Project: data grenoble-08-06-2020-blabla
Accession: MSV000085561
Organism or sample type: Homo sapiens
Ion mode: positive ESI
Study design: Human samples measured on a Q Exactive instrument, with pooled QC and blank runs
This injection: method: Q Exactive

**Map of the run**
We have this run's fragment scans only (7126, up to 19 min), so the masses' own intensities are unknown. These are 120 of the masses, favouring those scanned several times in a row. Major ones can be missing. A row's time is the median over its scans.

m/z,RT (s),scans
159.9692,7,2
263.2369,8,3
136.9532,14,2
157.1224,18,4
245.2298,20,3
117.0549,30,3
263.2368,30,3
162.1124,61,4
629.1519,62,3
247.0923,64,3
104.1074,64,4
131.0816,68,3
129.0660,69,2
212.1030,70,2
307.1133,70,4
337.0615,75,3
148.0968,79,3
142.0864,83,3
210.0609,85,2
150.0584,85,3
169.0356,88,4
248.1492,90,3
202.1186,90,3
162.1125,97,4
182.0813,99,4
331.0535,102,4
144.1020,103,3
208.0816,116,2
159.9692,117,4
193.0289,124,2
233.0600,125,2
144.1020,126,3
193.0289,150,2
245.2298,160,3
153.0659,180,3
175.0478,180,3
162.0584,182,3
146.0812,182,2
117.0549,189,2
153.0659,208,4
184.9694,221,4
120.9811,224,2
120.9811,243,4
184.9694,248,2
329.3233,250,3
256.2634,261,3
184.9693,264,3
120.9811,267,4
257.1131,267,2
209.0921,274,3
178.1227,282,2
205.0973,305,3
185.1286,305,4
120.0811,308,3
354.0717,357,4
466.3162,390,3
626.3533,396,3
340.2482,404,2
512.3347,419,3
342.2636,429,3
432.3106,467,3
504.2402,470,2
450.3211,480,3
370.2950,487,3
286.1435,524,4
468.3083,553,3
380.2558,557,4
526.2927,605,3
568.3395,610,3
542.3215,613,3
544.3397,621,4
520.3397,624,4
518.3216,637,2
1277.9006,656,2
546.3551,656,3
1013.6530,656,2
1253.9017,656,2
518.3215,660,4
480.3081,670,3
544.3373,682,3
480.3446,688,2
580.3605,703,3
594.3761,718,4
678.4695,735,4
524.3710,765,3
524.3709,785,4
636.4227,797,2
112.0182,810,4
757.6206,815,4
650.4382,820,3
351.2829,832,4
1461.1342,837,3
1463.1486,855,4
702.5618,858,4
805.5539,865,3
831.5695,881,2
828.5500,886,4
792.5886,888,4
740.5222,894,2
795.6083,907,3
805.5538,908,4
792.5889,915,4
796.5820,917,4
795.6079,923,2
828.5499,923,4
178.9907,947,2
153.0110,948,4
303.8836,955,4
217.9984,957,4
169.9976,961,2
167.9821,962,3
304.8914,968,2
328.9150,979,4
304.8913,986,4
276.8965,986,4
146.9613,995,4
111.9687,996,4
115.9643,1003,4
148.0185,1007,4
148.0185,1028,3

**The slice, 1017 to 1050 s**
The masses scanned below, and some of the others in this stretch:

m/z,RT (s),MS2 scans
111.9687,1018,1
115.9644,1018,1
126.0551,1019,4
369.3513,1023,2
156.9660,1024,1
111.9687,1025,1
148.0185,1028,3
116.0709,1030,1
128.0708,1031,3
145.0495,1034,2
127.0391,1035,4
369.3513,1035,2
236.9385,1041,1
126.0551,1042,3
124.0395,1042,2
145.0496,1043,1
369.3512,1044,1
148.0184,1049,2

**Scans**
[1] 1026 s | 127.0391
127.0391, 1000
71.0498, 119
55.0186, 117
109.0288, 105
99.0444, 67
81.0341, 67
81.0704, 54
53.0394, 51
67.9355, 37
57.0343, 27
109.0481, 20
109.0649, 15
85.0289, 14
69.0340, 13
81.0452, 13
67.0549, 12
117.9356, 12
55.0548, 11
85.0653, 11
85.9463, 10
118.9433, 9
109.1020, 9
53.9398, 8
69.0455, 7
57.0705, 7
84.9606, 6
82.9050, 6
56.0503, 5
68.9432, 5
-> The ion is C6H7O3+. Estimated probability 1.00.
Peak assignments: 127.0391: C6H7O3+ (precursor); 109.0288: C6H5O2+ (loss of H2O); 99.0444: C5H7O2+ (loss of CO); 85.0289: C4H5O2+ (loss of C2H2O); 81.0341: C5H5O+ (loss of CH2O2); 71.0498: C4H7O+ (loss of C2O2); 69.0340: C4H5O+ (loss of C2H2O2); 57.0343: C3H5O+ (loss of C3H2O2); 55.0548: C4H7+ (loss of C2O3); 55.0186: C3H3O+ (loss of C3H4O2); 53.0394: C4H5+ (loss of C2H2O3)

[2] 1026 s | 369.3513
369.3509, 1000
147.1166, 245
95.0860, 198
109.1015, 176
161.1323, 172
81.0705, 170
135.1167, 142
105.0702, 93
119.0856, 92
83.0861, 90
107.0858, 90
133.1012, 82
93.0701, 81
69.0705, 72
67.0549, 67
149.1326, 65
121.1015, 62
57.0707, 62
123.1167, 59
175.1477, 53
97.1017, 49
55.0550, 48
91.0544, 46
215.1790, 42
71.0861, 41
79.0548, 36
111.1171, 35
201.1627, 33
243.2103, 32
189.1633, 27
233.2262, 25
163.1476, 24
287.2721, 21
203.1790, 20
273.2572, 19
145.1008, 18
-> The ion is C27H45+. Estimated probability 1.00. Likely class: Steroids and steroid derivatives.
Peak assignments: 369.3509: C27H45+ (precursor); 233.2262: C17H29+; 161.1323: C12H17+; 149.1326: C11H17+; 147.1166: C11H15+; 145.1008: C11H13+; 135.1167: C10H15+; 133.1012: C10H13+; 123.1167: C9H15+; 121.1015: C9H13+; 119.0856: C9H11+; 111.1171: C8H15+; 109.1015: C8H13+; 107.0858: C8H11+; 105.0702: C8H9+; 97.1017: C7H13+; 95.0860: C7H11+; 93.0701: C7H9+; 91.0544: C7H7+; 83.0861: C6H11+; 81.0705: C6H9+; 79.0548: C6H7+; 71.0861: C5H11+; 69.0705: C5H9+; 67.0549: C5H7+; 57.0707: C4H9+; 55.0550: C4H7+
Possible structures (probability): Cholestan-3-One, CC(C)CCCC(C)C1CCC2C3CCC4CC(=O)CCC4(C)C3CCC12C as [M+H-H2O]+ (0.18); 5-beta-cholestan-3-beta,6-beta-diol, CC(C)CCCC(C)C1CCC2C3CC(O)C4CC(O)CCC4(C)C3CCC12C as [M+H-2H2O]+ (0.07); 5beta-cholestane-3alpha,7alpha-diol, CC(C)CCCC(C)C1CCC2C3C(O)CC4CC(O)CCC4(C)C3CCC12C as [M+H-2H2O]+ (0.06); 5alpha-Hydroxycholesterol, CC(C)CCCC(C)C1CCC2C3CCC4(O)CC(O)CCC4(C)C3CCC12C as [M+H-2H2O]+ (0.06); CC(C)CCCC(C)C1CCC2C3CCC4CC(O)CC(O)C4(C)C3CCC12C as [M+H-2H2O]+ (0.05); something else (0.58)

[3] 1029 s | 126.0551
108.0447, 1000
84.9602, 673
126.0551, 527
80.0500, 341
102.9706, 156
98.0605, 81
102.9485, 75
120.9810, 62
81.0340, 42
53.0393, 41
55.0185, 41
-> Ion C6H8NO2+, likely [M+H]+ of C6H7NO2; structure open. Estimated probability 0.94. Likely class: Phenols.
Peak assignments: 126.0551: C6H8NO2+ (precursor); 108.0447: C6H6NO+ (loss of H2O); 98.0605: C5H8NO+ (loss of CO); 81.0340: C5H5O+ (loss of CH3NO); 80.0500: C5H6N+ (loss of CH2O2); 55.0185: C3H3O+ (loss of C3H5NO); 53.0393: C4H5+ (loss of C2H3NO2)
Possible structures for C6H7NO2 [M+H]+ (probability): 4-aminobenzene-1,3-diol, Nc1ccc(O)cc1O (0.07); 4-Aminocatechol, Nc1ccc(O)c(O)c1 (0.07); 3-aminobenzene-1,2-diol, Nc1cccc(O)c1O (0.07); 2-aminobenzene-1,3-diol, Nc1c(O)cccc1O (0.05); aminohydroquinone, Nc1cc(O)ccc1O (0.04); something else (0.70)

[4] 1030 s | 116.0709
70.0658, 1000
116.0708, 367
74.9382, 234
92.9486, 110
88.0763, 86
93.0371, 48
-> [M+H]+ of C5H9NO2: Proline, O=C(O)C1CCCN1. Estimated probability 0.96. Likely class: Carboxylic acids and derivatives.
Peak assignments: 116.0708: C5H10NO2+ (precursor); 88.0763: C4H10NO+ (loss of CO); 70.0658: C4H8N+ pyrrolinium (proline/pyrrolidine immonium)
Possible structures for C5H9NO2 [M+H]+ (probability): Proline, O=C(O)C1CCCN1 (0.96); something else (0.04)

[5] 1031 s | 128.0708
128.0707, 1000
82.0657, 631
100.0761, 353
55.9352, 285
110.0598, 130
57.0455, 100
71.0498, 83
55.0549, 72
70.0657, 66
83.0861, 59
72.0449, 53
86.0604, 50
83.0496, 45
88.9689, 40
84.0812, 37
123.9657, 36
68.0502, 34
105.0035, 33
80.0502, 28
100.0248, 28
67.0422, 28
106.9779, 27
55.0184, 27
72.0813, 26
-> The ion is C6H10NO2+. Estimated probability 1.00. Likely class: Carboxylic acids and derivatives.
Peak assignments: 128.0707: C6H10NO2+ (precursor); 110.0598: C6H8NO+ (loss of H2O); 100.0761: C5H10NO+ (loss of CO); 86.0604: C4H8NO+ (loss of C2H2O); 84.0812: C5H10N+ (loss of CO2); 83.0496: C5H7O+ (loss of CH3NO); 82.0657: C5H8N+ (loss of CH2O2); 80.0502: C5H6N+ (loss of CH4O2); 72.0813: C4H10N+ (loss of C2O2); 72.0449: C3H6NO+ (loss of C3H4O); 71.0498: C4H7O+ (loss of C2H3NO); 70.0657: C4H8N+ (loss of C2H2O2); 68.0502: C4H6N+ (loss of C2H4O2); 55.0549: C4H7+ (loss of C2H3NO2); 55.0184: C3H3O+ (loss of C3H7NO)

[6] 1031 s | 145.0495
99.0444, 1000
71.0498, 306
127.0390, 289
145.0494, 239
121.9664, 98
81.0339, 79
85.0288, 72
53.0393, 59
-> The ion is C6H9O4+. Estimated probability 1.00.
Peak assignments: 145.0494: C6H9O4+ (precursor); 127.0390: C6H7O3+ (loss of H2O); 99.0444: C5H7O2+ (loss of CH2O2); 85.0288: C4H5O2+ (loss of C2H4O2); 81.0339: C5H5O+ (loss of CH2O2 + H2O); 71.0498: C4H7O+ (loss of C2H2O3); 53.0393: C4H5+ (loss of C2H4O4)

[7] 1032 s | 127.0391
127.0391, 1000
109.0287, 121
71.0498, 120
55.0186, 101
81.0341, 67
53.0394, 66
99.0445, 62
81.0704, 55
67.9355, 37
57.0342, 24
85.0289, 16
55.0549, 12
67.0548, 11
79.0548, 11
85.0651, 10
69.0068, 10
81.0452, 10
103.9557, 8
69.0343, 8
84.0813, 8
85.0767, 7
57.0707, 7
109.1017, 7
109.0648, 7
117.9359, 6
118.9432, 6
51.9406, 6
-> The ion is C6H7O3+. Estimated probability 1.00. Likely class: Pyrans.
Peak assignments: 127.0391: C6H7O3+ (precursor); 109.0287: C6H5O2+ (loss of H2O); 99.0445: C5H7O2+ (loss of CO); 85.0289: C4H5O2+ (loss of C2H2O); 81.0341: C5H5O+ (loss of CH2O2); 71.0498: C4H7O+ (loss of C2O2); 69.0343: C4H5O+ (loss of C2H2O2); 57.0342: C3H5O+ (loss of C3H2O2); 55.0549: C4H7+ (loss of C2O3); 55.0186: C3H3O+ (loss of C3H4O2); 53.0394: C4H5+ (loss of C2H2O3)

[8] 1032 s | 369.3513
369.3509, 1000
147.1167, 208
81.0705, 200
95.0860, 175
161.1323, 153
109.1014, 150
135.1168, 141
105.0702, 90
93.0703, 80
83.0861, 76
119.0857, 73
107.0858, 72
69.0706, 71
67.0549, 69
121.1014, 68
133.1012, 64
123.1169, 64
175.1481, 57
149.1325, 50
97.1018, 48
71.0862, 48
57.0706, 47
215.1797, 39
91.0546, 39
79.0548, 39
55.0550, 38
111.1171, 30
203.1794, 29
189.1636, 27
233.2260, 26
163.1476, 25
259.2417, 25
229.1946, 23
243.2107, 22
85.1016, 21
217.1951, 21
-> The ion is C27H45+. Estimated probability 1.00. Likely class: Steroids and steroid derivatives.
Peak assignments: 369.3509: C27H45+ (precursor); 243.2107: C18H27+; 217.1951: C16H25+; 215.1797: C16H23+; 203.1794: C15H23+; 189.1636: C14H21+; 175.1481: C13H19+; 161.1323: C12H17+; 149.1325: C11H17+; 147.1167: C11H15+; 135.1168: C10H15+; 133.1012: C10H13+; 123.1169: C9H15+; 121.1014: C9H13+; 119.0857: C9H11+; 111.1171: C8H15+; 109.1014: C8H13+; 107.0858: C8H11+; 105.0702: C8H9+; 97.1018: C7H13+; 95.0860: C7H11+; 93.0703: C7H9+; 91.0546: C7H7+; 85.1016: C6H13+; 83.0861: C6H11+; 81.0705: C6H9+; 79.0548: C6H7+; 71.0862: C5H11+; 69.0706: C5H9+; 67.0549: C5H7+; 57.0706: C4H9+; 55.0550: C4H7+
Possible structures (probability): Cholestan-3-One, CC(C)CCCC(C)C1CCC2C3CCC4CC(=O)CCC4(C)C3CCC12C as [M+H-H2O]+ (0.18); 5-beta-cholestan-3-beta,6-beta-diol, CC(C)CCCC(C)C1CCC2C3CC(O)C4CC(O)CCC4(C)C3CCC12C as [M+H-2H2O]+ (0.07); 5beta-cholestane-3alpha,7alpha-diol, CC(C)CCCC(C)C1CCC2C3C(O)CC4CC(O)CCC4(C)C3CCC12C as [M+H-2H2O]+ (0.06); 5alpha-Hydroxycholesterol, CC(C)CCCC(C)C1CCC2C3CCC4(O)CC(O)CCC4(C)C3CCC12C as [M+H-2H2O]+ (0.06); CC(C)CCCC(C)C1CCC2C3CCC4CC(O)CC(O)C4(C)C3CCC12C as [M+H-2H2O]+ (0.05); something else (0.58)

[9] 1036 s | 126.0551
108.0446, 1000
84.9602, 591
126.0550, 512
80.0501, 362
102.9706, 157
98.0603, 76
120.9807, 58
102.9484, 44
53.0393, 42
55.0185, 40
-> Ion C6H8NO2+, likely [M+H]+ of C6H7NO2; structure open. Estimated probability 0.94. Likely class: Phenols.
Peak assignments: 126.0550: C6H8NO2+ (precursor); 108.0446: C6H6NO+ (loss of H2O); 98.0603: C5H8NO+ (loss of CO); 80.0501: C5H6N+ (loss of CH2O2); 55.0185: C3H3O+ (loss of C3H5NO); 53.0393: C4H5+ (loss of C2H3NO2)
Possible structures for C6H7NO2 [M+H]+ (probability): 4-aminobenzene-1,3-diol, Nc1ccc(O)cc1O (0.07); 4-Aminocatechol, Nc1ccc(O)c(O)c1 (0.07); 3-aminobenzene-1,2-diol, Nc1cccc(O)c1O (0.07); 2-aminobenzene-1,3-diol, Nc1c(O)cccc1O (0.05); aminohydroquinone, Nc1cc(O)ccc1O (0.04); something else (0.70)

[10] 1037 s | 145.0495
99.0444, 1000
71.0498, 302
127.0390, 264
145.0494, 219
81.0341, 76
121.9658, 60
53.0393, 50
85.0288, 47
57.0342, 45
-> The ion is C6H9O4+. Estimated probability 1.00.
Peak assignments: 145.0494: C6H9O4+ (precursor); 127.0390: C6H7O3+ (loss of H2O); 99.0444: C5H7O2+ (loss of CH2O2); 85.0288: C4H5O2+ (loss of C2H4O2); 81.0341: C5H5O+ (loss of CH2O2 + H2O); 71.0498: C4H7O+ (loss of C2H2O3); 57.0342: C3H5O+ (loss of C3H4O3); 53.0393: C4H5+ (loss of C2H4O4)

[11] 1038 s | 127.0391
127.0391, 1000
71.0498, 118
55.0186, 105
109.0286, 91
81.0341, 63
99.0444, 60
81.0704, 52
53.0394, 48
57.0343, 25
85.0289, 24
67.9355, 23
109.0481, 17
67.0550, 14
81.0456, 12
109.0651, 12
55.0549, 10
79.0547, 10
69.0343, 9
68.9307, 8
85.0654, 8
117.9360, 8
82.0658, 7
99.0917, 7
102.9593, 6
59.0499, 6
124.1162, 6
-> The ion is C6H7O3+. Estimated probability 1.00.
Peak assignments: 127.0391: C6H7O3+ (precursor); 109.0286: C6H5O2+ (loss of H2O); 99.0444: C5H7O2+ (loss of CO); 85.0289: C4H5O2+ (loss of C2H2O); 81.0341: C5H5O+ (loss of CH2O2); 71.0498: C4H7O+ (loss of C2O2); 69.0343: C4H5O+ (loss of C2H2O2); 57.0343: C3H5O+ (loss of C3H2O2); 55.0549: C4H7+ (loss of C2O3); 55.0186: C3H3O+ (loss of C3H4O2); 53.0394: C4H5+ (loss of C2H2O3)

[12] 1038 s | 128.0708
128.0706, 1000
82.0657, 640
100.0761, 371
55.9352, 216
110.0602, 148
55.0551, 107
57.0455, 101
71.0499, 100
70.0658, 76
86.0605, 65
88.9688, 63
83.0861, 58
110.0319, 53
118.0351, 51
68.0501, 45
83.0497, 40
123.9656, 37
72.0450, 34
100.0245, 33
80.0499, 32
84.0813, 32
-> The ion is C6H10NO2+. Estimated probability 1.00. Likely class: Carboxylic acids and derivatives.
Peak assignments: 128.0706: C6H10NO2+ (precursor); 110.0602: C6H8NO+ (loss of H2O); 100.0761: C5H10NO+ (loss of CO); 86.0605: C4H8NO+ (loss of C2H2O); 84.0813: C5H10N+ (loss of CO2); 83.0497: C5H7O+ (loss of CH3NO); 82.0657: C5H8N+ (loss of CH2O2); 80.0499: C5H6N+ (loss of CH4O2); 72.0450: C3H6NO+ (loss of C3H4O); 71.0499: C4H7O+ (loss of C2H3NO); 70.0658: C4H8N+ (loss of C2H2O2); 68.0501: C4H6N+ (loss of C2H4O2); 55.0551: C4H7+ (loss of C2H3NO2)

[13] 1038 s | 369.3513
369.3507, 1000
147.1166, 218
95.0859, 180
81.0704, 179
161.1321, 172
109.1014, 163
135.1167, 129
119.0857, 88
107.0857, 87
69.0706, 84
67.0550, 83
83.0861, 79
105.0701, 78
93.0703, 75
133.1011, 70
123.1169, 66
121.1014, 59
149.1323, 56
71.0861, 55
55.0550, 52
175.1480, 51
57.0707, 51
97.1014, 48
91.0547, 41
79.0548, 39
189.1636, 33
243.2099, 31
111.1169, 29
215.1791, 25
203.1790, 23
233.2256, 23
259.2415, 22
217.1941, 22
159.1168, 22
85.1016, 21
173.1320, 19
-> The ion is C27H45+. Estimated probability 1.00. Likely class: Steroids and steroid derivatives.
Peak assignments: 369.3507: C27H45+ (precursor); 189.1636: C14H21+; 175.1480: C13H19+; 161.1321: C12H17+; 159.1168: C12H15+; 149.1323: C11H17+; 147.1166: C11H15+; 135.1167: C10H15+; 133.1011: C10H13+; 123.1169: C9H15+; 121.1014: C9H13+; 119.0857: C9H11+; 111.1169: C8H15+; 109.1014: C8H13+; 107.0857: C8H11+; 105.0701: C8H9+; 97.1014: C7H13+; 95.0859: C7H11+; 93.0703: C7H9+; 91.0547: C7H7+; 85.1016: C6H13+; 83.0861: C6H11+; 81.0704: C6H9+; 79.0548: C6H7+; 71.0861: C5H11+; 69.0706: C5H9+; 67.0550: C5H7+; 57.0707: C4H9+; 55.0550: C4H7+
Possible structures (probability): Cholestan-3-One, CC(C)CCCC(C)C1CCC2C3CCC4CC(=O)CCC4(C)C3CCC12C as [M+H-H2O]+ (0.18); 5-beta-cholestan-3-beta,6-beta-diol, CC(C)CCCC(C)C1CCC2C3CC(O)C4CC(O)CCC4(C)C3CCC12C as [M+H-2H2O]+ (0.07); 5beta-cholestane-3alpha,7alpha-diol, CC(C)CCCC(C)C1CCC2C3C(O)CC4CC(O)CCC4(C)C3CCC12C as [M+H-2H2O]+ (0.06); 5alpha-Hydroxycholesterol, CC(C)CCCC(C)C1CCC2C3CCC4(O)CC(O)CCC4(C)C3CCC12C as [M+H-2H2O]+ (0.06); CC(C)CCCC(C)C1CCC2C3CCC4CC(O)CC(O)C4(C)C3CCC12C as [M+H-2H2O]+ (0.05); something else (0.58)

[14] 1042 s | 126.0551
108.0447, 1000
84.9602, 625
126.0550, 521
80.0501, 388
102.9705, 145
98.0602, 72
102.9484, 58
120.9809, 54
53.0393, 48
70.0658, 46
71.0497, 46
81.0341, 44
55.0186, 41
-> Ion C6H8NO2+, likely [M+H]+ of C6H7NO2; structure open. Estimated probability 0.94. Likely class: Phenols.
Peak assignments: 126.0550: C6H8NO2+ (precursor); 108.0447: C6H6NO+ (loss of H2O); 98.0602: C5H8NO+ (loss of CO); 81.0341: C5H5O+ (loss of CH3NO); 80.0501: C5H6N+ (loss of CH2O2); 71.0497: C4H7O+ (loss of C2HNO); 70.0658: C4H8N+ (loss of C2O2); 55.0186: C3H3O+ (loss of C3H5NO); 53.0393: C4H5+ (loss of C2H3NO2)
Possible structures for C6H7NO2 [M+H]+ (probability): 4-aminobenzene-1,3-diol, Nc1ccc(O)cc1O (0.07); 4-Aminocatechol, Nc1ccc(O)c(O)c1 (0.07); 3-aminobenzene-1,2-diol, Nc1cccc(O)c1O (0.07); 2-aminobenzene-1,3-diol, Nc1c(O)cccc1O (0.05); aminohydroquinone, Nc1cc(O)ccc1O (0.04); something else (0.70)

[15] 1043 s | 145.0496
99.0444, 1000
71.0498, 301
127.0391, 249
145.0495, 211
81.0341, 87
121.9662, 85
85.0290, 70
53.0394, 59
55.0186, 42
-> The ion is C6H9O4+. Estimated probability 1.00.
Peak assignments: 145.0495: C6H9O4+ (precursor); 127.0391: C6H7O3+ (loss of H2O); 99.0444: C5H7O2+ (loss of CH2O2); 85.0290: C4H5O2+ (loss of C2H4O2); 81.0341: C5H5O+ (loss of CH2O2 + H2O); 71.0498: C4H7O+ (loss of C2H2O3); 55.0186: C3H3O+ (loss of C3H6O3); 53.0394: C4H5+ (loss of C2H4O4)

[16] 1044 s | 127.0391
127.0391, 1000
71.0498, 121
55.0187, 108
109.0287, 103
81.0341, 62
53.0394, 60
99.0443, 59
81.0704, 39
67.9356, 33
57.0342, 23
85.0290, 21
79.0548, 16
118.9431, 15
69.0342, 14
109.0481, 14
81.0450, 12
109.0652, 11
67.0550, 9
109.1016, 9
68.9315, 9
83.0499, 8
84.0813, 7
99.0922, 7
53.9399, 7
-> The ion is C6H7O3+. Estimated probability 1.00.
Peak assignments: 127.0391: C6H7O3+ (precursor); 109.0287: C6H5O2+ (loss of H2O); 99.0443: C5H7O2+ (loss of CO); 85.0290: C4H5O2+ (loss of C2H2O); 83.0499: C5H7O+ (loss of CO2); 81.0341: C5H5O+ (loss of CH2O2); 71.0498: C4H7O+ (loss of C2O2); 69.0342: C4H5O+ (loss of C2H2O2); 57.0342: C3H5O+ (loss of C3H2O2); 55.0187: C3H3O+ (loss of C3H4O2); 53.0394: C4H5+ (loss of C2H2O3)

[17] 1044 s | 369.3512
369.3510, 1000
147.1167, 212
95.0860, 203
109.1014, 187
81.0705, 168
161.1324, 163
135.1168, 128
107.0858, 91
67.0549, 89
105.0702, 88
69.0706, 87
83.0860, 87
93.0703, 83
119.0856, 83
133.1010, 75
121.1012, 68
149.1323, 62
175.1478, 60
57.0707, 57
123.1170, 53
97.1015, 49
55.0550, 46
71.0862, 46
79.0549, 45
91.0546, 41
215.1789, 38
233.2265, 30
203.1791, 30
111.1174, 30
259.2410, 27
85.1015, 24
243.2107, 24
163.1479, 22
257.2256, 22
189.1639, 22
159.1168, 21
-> The ion is C27H45+. Estimated probability 1.00. Likely class: Steroids and steroid derivatives.
Peak assignments: 369.3510: C27H45+ (precursor); 243.2107: C18H27+; 233.2265: C17H29+; 203.1791: C15H23+; 189.1639: C14H21+; 175.1478: C13H19+; 163.1479: C12H19+; 161.1324: C12H17+; 159.1168: C12H15+; 149.1323: C11H17+; 147.1167: C11H15+; 135.1168: C10H15+; 133.1010: C10H13+; 123.1170: C9H15+; 121.1012: C9H13+; 119.0856: C9H11+; 111.1174: C8H15+; 109.1014: C8H13+; 107.0858: C8H11+; 105.0702: C8H9+; 97.1015: C7H13+; 95.0860: C7H11+; 93.0703: C7H9+; 91.0546: C7H7+; 85.1015: C6H13+; 83.0860: C6H11+; 81.0705: C6H9+; 79.0549: C6H7+; 71.0862: C5H11+; 69.0706: C5H9+; 67.0549: C5H7+; 57.0707: C4H9+; 55.0550: C4H7+
Possible structures (probability): Cholestan-3-One, CC(C)CCCC(C)C1CCC2C3CCC4CC(=O)CCC4(C)C3CCC12C as [M+H-H2O]+ (0.18); 5-beta-cholestan-3-beta,6-beta-diol, CC(C)CCCC(C)C1CCC2C3CC(O)C4CC(O)CCC4(C)C3CCC12C as [M+H-2H2O]+ (0.07); 5beta-cholestane-3alpha,7alpha-diol, CC(C)CCCC(C)C1CCC2C3C(O)CC4CC(O)CCC4(C)C3CCC12C as [M+H-2H2O]+ (0.06); 5alpha-Hydroxycholesterol, CC(C)CCCC(C)C1CCC2C3CCC4(O)CC(O)CCC4(C)C3CCC12C as [M+H-2H2O]+ (0.06); CC(C)CCCC(C)C1CCC2C3CCC4CC(O)CC(O)C4(C)C3CCC12C as [M+H-2H2O]+ (0.05); something else (0.58)

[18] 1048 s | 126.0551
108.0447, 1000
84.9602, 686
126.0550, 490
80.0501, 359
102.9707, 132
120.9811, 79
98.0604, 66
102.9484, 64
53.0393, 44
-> Ion C6H8NO2+, likely [M+H]+ of C6H7NO2; structure open. Estimated probability 0.94. Likely class: Phenols.
Peak assignments: 126.0550: C6H8NO2+ (precursor); 108.0447: C6H6NO+ (loss of H2O); 98.0604: C5H8NO+ (loss of CO); 80.0501: C5H6N+ (loss of CH2O2); 53.0393: C4H5+ (loss of C2H3NO2)
Possible structures for C6H7NO2 [M+H]+ (probability): 4-aminobenzene-1,3-diol, Nc1ccc(O)cc1O (0.07); 4-Aminocatechol, Nc1ccc(O)c(O)c1 (0.07); 3-aminobenzene-1,2-diol, Nc1cccc(O)c1O (0.07); 2-aminobenzene-1,3-diol, Nc1c(O)cccc1O (0.05); aminohydroquinone, Nc1cc(O)ccc1O (0.04); something else (0.70)

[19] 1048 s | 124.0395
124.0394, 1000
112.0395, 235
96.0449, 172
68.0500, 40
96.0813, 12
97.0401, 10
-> The ion is C6H6NO2+. Estimated probability 0.98.
Peak assignments: 124.0394: C6H6NO2+ (precursor); 96.0449: C5H6NO+ (loss of CO); 68.0500: C4H6N+ (loss of C2O2)
Possible structures for C6H5NO2 [M+H]+ (probability): 5-hydroxypyridine-2-carbaldehyde, O=Cc1ccc(O)cn1 (0.05); 3-hydroxypyridine-2-carbaldehyde, O=Cc1ncccc1O (0.04); 4-oxo-1H-pyridine-2-carbaldehyde, O=Cc1cc(=O)cc[nH]1 (0.04); [1,3]dioxolo[4,5-b]pyridine, c1cnc2c(c1)OCO2 (0.04); something else (0.83)

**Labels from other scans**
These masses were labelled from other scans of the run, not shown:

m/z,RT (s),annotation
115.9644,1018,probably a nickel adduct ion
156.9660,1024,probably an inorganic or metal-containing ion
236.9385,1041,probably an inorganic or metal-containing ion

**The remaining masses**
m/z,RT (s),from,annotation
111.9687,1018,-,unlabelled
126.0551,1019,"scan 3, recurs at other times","probably C6H7NO2 [M+H]+ (perhaps background, or a peak's tail)"
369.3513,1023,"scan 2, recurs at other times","C27H45+ (perhaps background, or a peak's tail)"
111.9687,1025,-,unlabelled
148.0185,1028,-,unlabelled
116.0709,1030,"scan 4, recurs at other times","Proline, C5H9NO2 [M+H]+ (perhaps background, or a peak's tail)"
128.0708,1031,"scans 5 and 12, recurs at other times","C6H10NO2+ (perhaps background, or a peak's tail)"
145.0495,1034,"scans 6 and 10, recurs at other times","C6H9O4+ (perhaps background, or a peak's tail)"
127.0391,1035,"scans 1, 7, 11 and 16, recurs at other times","C6H7O3+ (perhaps background, or a peak's tail)"
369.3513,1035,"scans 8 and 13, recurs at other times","C27H45+ (perhaps background, or a peak's tail)"
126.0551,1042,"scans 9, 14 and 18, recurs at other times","probably C6H7NO2 [M+H]+ (perhaps background, or a peak's tail)"
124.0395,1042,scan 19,C6H6NO2+
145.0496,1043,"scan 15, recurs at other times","C6H9O4+ (perhaps background, or a peak's tail)"
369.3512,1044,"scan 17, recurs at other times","C27H45+ (perhaps background, or a peak's tail)"
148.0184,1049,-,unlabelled